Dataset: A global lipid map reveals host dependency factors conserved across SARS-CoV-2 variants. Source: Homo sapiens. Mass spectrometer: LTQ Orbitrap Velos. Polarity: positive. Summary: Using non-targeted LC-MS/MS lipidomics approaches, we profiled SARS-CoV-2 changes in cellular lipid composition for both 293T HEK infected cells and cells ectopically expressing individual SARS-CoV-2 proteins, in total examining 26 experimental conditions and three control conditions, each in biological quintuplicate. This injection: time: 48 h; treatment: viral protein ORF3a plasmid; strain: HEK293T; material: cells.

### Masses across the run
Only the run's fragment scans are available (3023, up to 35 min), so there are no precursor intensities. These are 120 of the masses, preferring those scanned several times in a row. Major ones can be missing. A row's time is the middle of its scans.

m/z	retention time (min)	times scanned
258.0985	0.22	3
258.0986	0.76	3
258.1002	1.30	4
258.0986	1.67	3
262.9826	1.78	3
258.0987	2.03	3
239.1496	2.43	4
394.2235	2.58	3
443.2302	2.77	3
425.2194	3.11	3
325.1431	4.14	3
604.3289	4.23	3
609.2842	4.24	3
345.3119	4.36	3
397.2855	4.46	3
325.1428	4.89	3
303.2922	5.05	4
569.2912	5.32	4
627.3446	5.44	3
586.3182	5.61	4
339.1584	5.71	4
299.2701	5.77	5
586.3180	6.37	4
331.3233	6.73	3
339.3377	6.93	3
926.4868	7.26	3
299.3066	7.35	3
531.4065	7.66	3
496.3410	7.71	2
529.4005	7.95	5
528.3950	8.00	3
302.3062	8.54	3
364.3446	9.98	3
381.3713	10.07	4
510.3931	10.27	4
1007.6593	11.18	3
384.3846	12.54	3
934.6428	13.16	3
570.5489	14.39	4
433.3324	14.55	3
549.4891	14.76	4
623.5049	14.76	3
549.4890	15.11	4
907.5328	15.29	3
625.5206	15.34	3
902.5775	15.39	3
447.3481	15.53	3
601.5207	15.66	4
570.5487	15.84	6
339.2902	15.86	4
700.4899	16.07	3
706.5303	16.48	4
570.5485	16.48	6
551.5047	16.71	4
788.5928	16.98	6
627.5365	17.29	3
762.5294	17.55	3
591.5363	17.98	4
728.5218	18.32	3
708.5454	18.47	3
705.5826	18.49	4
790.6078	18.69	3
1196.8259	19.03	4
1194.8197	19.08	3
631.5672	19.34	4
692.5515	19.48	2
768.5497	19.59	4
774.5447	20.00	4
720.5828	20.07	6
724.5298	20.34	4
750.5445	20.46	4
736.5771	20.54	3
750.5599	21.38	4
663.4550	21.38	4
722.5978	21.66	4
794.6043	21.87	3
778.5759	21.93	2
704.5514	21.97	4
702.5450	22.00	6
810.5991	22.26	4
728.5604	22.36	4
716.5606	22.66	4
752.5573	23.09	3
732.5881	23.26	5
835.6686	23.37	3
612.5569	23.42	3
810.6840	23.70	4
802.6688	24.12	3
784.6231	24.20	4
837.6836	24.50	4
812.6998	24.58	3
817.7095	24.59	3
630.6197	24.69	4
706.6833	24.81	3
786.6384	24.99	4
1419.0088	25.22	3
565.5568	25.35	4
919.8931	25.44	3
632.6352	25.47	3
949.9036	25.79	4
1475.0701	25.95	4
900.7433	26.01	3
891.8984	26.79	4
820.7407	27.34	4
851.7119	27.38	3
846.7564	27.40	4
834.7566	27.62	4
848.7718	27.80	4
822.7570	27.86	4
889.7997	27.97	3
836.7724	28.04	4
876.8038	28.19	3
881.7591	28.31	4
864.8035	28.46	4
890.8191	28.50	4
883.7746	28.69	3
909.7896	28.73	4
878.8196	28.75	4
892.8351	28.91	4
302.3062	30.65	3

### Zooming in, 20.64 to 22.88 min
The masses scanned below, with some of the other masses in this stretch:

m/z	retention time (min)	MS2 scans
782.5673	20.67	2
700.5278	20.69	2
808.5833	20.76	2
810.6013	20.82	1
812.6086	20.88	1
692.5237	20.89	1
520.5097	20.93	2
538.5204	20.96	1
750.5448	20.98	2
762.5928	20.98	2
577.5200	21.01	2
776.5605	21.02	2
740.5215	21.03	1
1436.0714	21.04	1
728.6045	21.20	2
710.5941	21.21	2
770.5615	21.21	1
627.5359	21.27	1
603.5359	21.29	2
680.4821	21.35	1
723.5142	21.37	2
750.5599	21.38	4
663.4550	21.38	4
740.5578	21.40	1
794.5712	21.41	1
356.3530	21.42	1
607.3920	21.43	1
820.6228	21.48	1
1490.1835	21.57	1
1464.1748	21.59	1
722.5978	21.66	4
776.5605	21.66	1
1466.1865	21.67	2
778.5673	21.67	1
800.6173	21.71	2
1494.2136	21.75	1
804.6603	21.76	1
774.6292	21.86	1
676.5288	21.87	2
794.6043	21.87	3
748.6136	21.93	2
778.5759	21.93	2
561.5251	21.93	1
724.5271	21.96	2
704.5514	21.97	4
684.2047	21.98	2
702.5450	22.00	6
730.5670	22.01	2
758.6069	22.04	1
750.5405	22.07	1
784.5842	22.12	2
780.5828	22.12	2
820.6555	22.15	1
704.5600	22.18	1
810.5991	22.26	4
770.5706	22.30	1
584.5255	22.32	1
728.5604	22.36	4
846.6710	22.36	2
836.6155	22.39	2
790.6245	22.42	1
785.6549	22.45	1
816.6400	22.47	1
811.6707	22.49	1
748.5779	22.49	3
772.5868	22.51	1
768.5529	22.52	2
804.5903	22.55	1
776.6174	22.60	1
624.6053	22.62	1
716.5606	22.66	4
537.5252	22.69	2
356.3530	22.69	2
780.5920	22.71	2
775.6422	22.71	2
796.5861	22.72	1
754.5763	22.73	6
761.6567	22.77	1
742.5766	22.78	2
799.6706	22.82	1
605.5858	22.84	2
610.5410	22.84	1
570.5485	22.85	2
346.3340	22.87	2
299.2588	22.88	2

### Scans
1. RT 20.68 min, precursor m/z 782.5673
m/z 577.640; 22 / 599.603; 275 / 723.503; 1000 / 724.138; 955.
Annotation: Ion formula probably C42H82NNaO8P+. This scan alone may not settle the call. Much of the strong signal is not assigned to this ion.

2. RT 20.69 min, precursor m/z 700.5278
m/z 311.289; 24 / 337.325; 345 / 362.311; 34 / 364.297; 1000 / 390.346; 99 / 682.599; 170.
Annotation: Ion formula probably C39H75NO7P+. This scan alone may not settle the call.

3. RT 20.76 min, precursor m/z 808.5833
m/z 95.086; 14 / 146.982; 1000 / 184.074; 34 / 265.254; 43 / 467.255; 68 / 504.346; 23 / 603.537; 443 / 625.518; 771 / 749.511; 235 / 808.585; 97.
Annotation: Ion C44H84NNaO8P+, likely [M+Na]+ of C44H84NO8P; structure open.
Peak formulas, by exact mass: m/z 146.982 C2H5NaO4P+; m/z 265.254 C18H33O+; m/z 467.255 C23H41NaO6P+; m/z 603.537 C39H71O4+; m/z 749.511 C41H75NaO8P+ (C3H9N lost); m/z 808.585 C44H84NNaO8P+ (precursor)

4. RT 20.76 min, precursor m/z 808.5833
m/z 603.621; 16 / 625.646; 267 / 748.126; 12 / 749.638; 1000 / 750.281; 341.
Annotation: Ion formula probably C44H84NNaO8P+. This scan alone may not settle the call. Much of the strong signal is not assigned to this ion.

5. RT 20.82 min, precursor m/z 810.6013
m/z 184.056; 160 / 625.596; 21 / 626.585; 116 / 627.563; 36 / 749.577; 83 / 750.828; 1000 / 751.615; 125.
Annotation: Ion formula probably C46H85NO8P+. This scan alone may not settle the call. Much of the strong signal is not assigned to this ion.

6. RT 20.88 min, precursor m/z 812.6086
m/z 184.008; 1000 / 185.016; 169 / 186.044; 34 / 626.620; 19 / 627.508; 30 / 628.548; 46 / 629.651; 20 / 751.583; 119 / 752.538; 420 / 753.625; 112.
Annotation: Ion formula probably C46H85NO8P+. What was isolated is the M+2 isotope of that ion.

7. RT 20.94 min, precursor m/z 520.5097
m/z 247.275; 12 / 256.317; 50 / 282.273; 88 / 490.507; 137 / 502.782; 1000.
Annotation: Likely inorganic or metal-containing ion.

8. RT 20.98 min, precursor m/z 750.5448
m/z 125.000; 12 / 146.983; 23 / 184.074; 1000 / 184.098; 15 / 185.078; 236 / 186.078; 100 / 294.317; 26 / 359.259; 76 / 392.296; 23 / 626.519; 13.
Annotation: Ion formula probably C43H77NO7P+. Likely class: Glycerophospholipids.
Peak formulas, by exact mass: m/z 184.074 C5H15NO4P+; m/z 359.259 C23H35O3+

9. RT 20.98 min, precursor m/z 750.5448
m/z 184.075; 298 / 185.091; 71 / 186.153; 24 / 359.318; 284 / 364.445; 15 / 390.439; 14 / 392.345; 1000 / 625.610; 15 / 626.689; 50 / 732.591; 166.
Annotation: A weak lead: PE 38:4, C43H78NO8P, [M+H-H2O]+. This scan alone may not settle the call.
Peak formulas, by exact mass: m/z 184.075 C5H15NO4P+; m/z 359.318 C24H41NO+•

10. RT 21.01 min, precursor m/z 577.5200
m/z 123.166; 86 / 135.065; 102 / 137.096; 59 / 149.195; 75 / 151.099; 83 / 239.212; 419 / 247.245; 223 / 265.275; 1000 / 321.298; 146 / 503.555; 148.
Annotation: Ion formula probably C37H69O4+. This scan alone may not settle the call. Much of the strong signal is not assigned to this ion.

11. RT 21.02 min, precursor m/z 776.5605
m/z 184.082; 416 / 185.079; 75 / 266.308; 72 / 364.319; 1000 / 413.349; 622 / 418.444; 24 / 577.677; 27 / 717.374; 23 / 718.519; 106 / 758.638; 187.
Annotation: Ion formula probably C45H79NO7P+.

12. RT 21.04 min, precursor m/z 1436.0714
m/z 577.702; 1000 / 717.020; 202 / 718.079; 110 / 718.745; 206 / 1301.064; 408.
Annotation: Ion formula probably C78H153N2O16P2+. Another ion of the same compound would help confirm this. Much of the strong signal is not assigned to this ion.

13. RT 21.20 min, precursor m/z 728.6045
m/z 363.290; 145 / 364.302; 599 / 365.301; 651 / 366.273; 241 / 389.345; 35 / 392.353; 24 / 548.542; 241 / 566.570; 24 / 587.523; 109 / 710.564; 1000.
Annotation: Ion formula probably C42H82NO8+. This scan alone may not settle the call.

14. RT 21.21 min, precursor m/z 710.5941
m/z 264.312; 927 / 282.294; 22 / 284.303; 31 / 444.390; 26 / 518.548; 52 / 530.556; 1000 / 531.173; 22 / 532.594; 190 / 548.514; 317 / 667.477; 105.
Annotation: Ion formula probably C42H80NO7+. This scan alone may not settle the call. Much of the strong signal is not assigned to this ion.

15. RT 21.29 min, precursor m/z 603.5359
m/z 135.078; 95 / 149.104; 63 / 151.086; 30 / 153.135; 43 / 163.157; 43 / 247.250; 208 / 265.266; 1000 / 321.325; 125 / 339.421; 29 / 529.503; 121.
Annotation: Ion formula C39H71O4+; adduct and structure open. This scan alone may not settle the call. Much of the strong signal is not assigned to this ion.

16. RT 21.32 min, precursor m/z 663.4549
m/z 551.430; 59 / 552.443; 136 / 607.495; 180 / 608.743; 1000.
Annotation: Ion formula C42H64O4P+; adduct and structure open. This scan alone may not settle the call. Much of the strong signal is not assigned to this ion.

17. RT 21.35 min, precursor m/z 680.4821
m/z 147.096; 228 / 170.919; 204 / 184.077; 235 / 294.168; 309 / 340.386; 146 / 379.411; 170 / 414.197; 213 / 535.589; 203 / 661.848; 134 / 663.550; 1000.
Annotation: Ion formula probably C42H67NO4P+. Another ion of the same compound would help confirm this. Much of the strong signal is not assigned to this ion.

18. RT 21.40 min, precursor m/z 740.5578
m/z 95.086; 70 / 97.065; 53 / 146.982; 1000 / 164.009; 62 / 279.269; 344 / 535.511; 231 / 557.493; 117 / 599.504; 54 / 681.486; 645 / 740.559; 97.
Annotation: Ion C40H80NNaO7P+, likely [M+Na]+ of C40H80NO7P; structure open.
Peak formulas, by exact mass: m/z 95.086 C7H11+; m/z 97.065 C6H9O+; m/z 146.982 C2H5NaO4P+; m/z 164.009 C2H8NNaO4P+; m/z 279.269 C19H35O+; m/z 535.511 C35H67O3+; m/z 681.486 C37H71NaO7P+ (C3H9N lost); m/z 740.559 C40H80NNaO7P+ (precursor)

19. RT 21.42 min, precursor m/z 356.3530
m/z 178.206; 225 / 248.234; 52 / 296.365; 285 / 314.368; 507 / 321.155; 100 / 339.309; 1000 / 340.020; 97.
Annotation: Ion formula C22H46NO2+; adduct and structure open. Much of the strong signal is not assigned to this ion.

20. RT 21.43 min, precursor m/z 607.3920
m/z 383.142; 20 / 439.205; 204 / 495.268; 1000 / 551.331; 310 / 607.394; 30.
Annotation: Ion C38H56O4P+, likely [M+H]+ of C38H55O4P; structure open.
Chance of each structure for C38H55O4P [M+H]+: 16% CC(C)(C)c1ccc(OP(=O)(Oc2ccc(C(C)(C)C)cc2C(C)(C)C)Oc2ccc(C(C)(C)C)cc2C(C)(C)C)cc1 (in silico); 4% (2-tert-butylphenyl) bis(2,4-ditert-butylphenyl) phosphate, CC(C)(C)c1ccc(OP(=O)(Oc2ccccc2C(C)(C)C)Oc2ccc(C(C)(C)C)cc2C(C)(C)C)c(C(C)(C)C)c1; 80% not listed
Peak formulas, by exact mass: m/z 439.205 C26H32O4P+; m/z 495.268 C30H40O4P+; m/z 551.331 C34H48O4P+ (C4H8 lost); m/z 607.394 C38H56O4P+ (precursor)

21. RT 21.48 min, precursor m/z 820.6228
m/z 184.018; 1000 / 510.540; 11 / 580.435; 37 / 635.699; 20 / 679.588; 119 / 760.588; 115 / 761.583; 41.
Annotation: Ion formula probably C48H87NO7P+. This scan alone may not settle the call. Much of the strong signal is not assigned to this ion.

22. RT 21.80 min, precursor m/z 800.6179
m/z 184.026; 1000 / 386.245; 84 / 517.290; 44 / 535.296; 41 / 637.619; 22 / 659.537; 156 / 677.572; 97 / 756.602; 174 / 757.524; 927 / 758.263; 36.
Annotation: Ion formula probably C45H87NO8P+. Much of the strong signal is not assigned to this ion.

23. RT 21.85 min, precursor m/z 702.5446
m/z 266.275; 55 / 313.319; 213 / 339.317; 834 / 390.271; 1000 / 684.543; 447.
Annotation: Ion formula probably C39H77NO7P+. This scan alone may not settle the call.

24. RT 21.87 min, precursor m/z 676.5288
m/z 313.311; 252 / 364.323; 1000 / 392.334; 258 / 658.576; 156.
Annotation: Ion formula probably C37H75NO7P+. This scan alone may not settle the call.
Peak formulas, by exact mass: m/z 313.311 C20H41O2+; m/z 364.323 C23H42NO2+

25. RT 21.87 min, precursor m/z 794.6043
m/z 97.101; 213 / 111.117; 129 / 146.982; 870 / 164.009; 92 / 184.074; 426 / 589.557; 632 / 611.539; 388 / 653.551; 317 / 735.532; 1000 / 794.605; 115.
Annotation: A weak lead: PC O-36:2, C44H86NO7P, [M+Na]+.
Peak formulas, by exact mass: m/z 97.101 C7H13+; m/z 111.117 C8H15+; m/z 146.982 C2H5NaO4P+; m/z 164.009 C2H8NNaO4P+; m/z 589.557 C39H73O3+; m/z 611.539 C39H72NaO3+; m/z 735.532 C41H77NaO7P+ (C3H9N lost); m/z 794.605 C44H86NNaO7P+ (precursor)

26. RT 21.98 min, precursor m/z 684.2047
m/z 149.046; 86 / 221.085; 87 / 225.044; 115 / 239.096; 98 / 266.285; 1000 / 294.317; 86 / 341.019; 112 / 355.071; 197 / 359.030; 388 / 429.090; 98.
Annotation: Likely siloxane background ion.

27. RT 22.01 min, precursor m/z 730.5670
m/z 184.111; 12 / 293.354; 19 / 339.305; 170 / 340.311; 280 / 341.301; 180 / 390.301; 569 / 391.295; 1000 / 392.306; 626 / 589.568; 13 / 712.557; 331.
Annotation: Ion formula probably C41H79NO7P+. What was isolated is the M+2 isotope of that ion.

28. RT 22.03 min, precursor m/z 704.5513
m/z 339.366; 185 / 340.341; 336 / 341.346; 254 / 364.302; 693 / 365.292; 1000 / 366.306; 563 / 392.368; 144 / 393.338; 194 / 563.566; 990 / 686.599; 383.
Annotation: Ion formula probably C39H77NO7P+. What was isolated is the M+2 isotope of that ion.

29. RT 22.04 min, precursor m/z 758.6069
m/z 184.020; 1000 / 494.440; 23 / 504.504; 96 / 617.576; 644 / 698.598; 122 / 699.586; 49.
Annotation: Ion formula probably C43H85NO7P+. This scan alone may not settle the call. Much of the strong signal is not assigned to this ion.

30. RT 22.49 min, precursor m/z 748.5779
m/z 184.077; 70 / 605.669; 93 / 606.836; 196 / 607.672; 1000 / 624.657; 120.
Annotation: Ion formula probably C41H81NO8P+. What was isolated is the M+2 isotope of that ion.

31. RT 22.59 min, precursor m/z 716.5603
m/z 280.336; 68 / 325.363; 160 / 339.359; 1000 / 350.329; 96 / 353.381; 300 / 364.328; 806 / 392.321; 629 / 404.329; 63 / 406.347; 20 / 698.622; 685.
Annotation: Ion formula probably C40H79NO7P+.

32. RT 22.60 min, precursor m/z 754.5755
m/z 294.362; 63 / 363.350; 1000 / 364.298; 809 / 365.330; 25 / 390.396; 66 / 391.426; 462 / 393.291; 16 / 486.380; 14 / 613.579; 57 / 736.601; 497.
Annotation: Ion formula probably C43H81NO7P+. This scan alone may not settle the call.
Peak formulas, by exact mass: m/z 364.298 C19H43NO3P+

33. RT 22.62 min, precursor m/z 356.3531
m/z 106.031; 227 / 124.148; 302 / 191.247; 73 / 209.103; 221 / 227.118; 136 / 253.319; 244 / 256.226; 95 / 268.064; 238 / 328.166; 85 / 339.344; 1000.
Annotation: Ion formula probably C22H46NO2+. Much of the strong signal is not assigned to this ion.

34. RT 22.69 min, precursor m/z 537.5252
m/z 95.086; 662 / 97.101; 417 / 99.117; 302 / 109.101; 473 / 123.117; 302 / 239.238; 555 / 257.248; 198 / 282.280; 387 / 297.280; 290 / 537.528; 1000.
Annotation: Ranked ion formulas (unconfirmed): C35H69O3+, score 0.77. If right, neutral C35H68O3, [M+H]+. Under C35H69O3+: fragments: 297.280 C19H37O2+, 257.248 C16H33O2+, 239.238 C16H31O+, 123.117 C9H15+, 109.101 C8H13+, 99.117 C7H15+, 97.101 C7H13+, 95.086 C7H11+.

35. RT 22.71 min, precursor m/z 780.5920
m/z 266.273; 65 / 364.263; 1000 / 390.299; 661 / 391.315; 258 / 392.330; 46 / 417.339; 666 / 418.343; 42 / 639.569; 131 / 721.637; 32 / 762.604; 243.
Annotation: A weak lead: PE O-40:5, C45H82NO7P, [M+H]+.
Peak formulas, by exact mass: m/z 364.263 C18H39NO4P+; m/z 392.330 C21H47NO3P+; m/z 417.339 C27H45O3+

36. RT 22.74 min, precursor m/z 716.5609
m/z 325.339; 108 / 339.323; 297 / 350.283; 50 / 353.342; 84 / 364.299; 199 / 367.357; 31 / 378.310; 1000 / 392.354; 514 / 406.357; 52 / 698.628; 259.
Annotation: Ion formula probably C40H79NO7P+. This scan alone may not settle the call.

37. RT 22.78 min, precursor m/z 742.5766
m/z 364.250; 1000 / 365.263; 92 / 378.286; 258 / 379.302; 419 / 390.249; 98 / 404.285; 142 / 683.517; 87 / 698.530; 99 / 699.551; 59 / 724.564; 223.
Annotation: Ion formula probably C42H81NO7P+.
Peak formulas, by exact mass: m/z 364.250 C21H34NO4+; m/z 724.564 C42H79NO6P+ (H2O lost)

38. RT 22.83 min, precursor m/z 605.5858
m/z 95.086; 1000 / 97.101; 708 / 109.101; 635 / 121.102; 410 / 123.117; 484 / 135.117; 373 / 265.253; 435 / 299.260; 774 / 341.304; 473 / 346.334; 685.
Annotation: Likely inorganic or metal-containing ion. This scan alone may not settle the call.

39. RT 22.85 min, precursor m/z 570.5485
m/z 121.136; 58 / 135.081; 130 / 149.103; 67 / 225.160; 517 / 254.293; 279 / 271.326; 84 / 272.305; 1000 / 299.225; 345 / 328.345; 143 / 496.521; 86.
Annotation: Ion formula probably C35H72NO4+. This scan alone may not settle the call. Much of the strong signal is not assigned to this ion.

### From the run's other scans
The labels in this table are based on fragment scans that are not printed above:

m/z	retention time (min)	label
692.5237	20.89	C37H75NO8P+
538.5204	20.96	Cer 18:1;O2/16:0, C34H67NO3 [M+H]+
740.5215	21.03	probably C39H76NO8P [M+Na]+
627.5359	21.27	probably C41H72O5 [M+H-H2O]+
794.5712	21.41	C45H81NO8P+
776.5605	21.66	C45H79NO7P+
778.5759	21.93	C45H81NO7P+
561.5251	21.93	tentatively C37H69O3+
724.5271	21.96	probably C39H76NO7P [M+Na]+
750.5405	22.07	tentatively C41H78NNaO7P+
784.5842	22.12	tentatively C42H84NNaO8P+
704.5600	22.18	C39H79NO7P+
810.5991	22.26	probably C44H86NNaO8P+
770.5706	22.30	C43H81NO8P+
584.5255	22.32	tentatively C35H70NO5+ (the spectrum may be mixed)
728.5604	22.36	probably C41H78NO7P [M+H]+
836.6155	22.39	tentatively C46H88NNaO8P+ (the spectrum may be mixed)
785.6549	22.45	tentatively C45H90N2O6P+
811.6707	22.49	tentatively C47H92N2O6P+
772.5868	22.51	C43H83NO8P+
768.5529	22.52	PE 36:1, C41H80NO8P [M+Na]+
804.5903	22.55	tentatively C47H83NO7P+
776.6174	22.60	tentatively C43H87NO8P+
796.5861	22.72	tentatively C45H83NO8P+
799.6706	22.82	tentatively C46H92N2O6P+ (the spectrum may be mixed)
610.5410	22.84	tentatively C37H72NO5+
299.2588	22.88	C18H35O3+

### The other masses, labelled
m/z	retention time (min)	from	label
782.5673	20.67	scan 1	tentatively C42H82NNaO8P+ (the spectrum may be mixed)
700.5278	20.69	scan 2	tentatively C39H75NO7P+
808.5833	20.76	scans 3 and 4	probably C44H84NO8P [M+Na]+
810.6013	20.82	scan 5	tentatively C46H85NO8P+ (the spectrum may be mixed)
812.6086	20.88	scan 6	perhaps an isotope peak of C46H85NO8P+
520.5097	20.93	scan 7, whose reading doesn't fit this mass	unknown
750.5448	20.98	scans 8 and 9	tentatively PE 38:4, C43H78NO8P [M+H-H2O]+
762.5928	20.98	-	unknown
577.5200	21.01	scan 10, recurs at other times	tentatively C37H69O4+ (the spectrum may be mixed) (perhaps background, or a peak's tail)
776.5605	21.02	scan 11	tentatively C45H79NO7P+
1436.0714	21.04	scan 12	tentatively C78H153N2O16P2+ (the spectrum may be mixed)
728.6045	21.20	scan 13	tentatively C42H82NO8+
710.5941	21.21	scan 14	tentatively C42H80NO7+ (the spectrum may be mixed)
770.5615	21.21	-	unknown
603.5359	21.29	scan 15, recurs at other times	probably C39H71O4+ (the spectrum may be mixed) (perhaps background, or a peak's tail)
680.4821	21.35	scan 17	tentatively C42H67NO4P+ (the spectrum may be mixed)
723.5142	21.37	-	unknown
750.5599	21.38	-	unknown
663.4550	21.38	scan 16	probably C42H64O4P+ (the spectrum may be mixed)
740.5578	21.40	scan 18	probably C40H80NO7P [M+Na]+
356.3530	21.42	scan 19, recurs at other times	probably C22H46NO2+ (the spectrum may be mixed) (perhaps background, or a peak's tail)
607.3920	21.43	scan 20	probably C38H55O4P [M+H]+
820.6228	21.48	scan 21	tentatively C48H87NO7P+ (the spectrum may be mixed)
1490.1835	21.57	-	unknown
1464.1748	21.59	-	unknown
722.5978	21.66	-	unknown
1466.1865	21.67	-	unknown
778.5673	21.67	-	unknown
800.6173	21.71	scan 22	tentatively C45H87NO8P+ (the spectrum may be mixed)
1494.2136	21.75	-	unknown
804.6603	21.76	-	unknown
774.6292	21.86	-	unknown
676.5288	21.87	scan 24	tentatively C37H75NO7P+
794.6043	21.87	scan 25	tentatively PC O-36:2, C44H86NO7P [M+Na]+
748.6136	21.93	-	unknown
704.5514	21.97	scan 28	perhaps an isotope peak of C39H77NO7P+
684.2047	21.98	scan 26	probably a siloxane background ion
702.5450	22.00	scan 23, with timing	probably [M+H]+ of the molecule that gives 724.5271 (C39H76NO7P)
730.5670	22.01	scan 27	perhaps an isotope peak of C41H79NO7P+
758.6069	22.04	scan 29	tentatively C43H85NO7P+ (the spectrum may be mixed)
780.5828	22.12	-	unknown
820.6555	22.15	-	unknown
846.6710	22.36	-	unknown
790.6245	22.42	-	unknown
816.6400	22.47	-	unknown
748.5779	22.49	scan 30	perhaps an isotope peak of C41H81NO8P+
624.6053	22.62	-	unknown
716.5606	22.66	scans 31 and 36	tentatively C40H79NO7P+
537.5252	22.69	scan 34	unknown
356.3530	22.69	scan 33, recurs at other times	tentatively C22H46NO2+ (the spectrum may be mixed) (perhaps background, or a peak's tail)
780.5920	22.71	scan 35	tentatively PE O-40:5, C45H82NO7P [M+H]+
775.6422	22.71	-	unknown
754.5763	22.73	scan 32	tentatively C43H81NO7P+
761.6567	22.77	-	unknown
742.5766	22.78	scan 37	tentatively C42H81NO7P+
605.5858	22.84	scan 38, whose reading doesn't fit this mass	unknown
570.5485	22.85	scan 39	tentatively C35H72NO4+ (the spectrum may be mixed)
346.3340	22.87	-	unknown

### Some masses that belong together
- At 21.96 min, 2 masses probably come from one molecule, C39H76NO7P: 724.5271 [M+Na]+ and 702.5450 [M+H]+.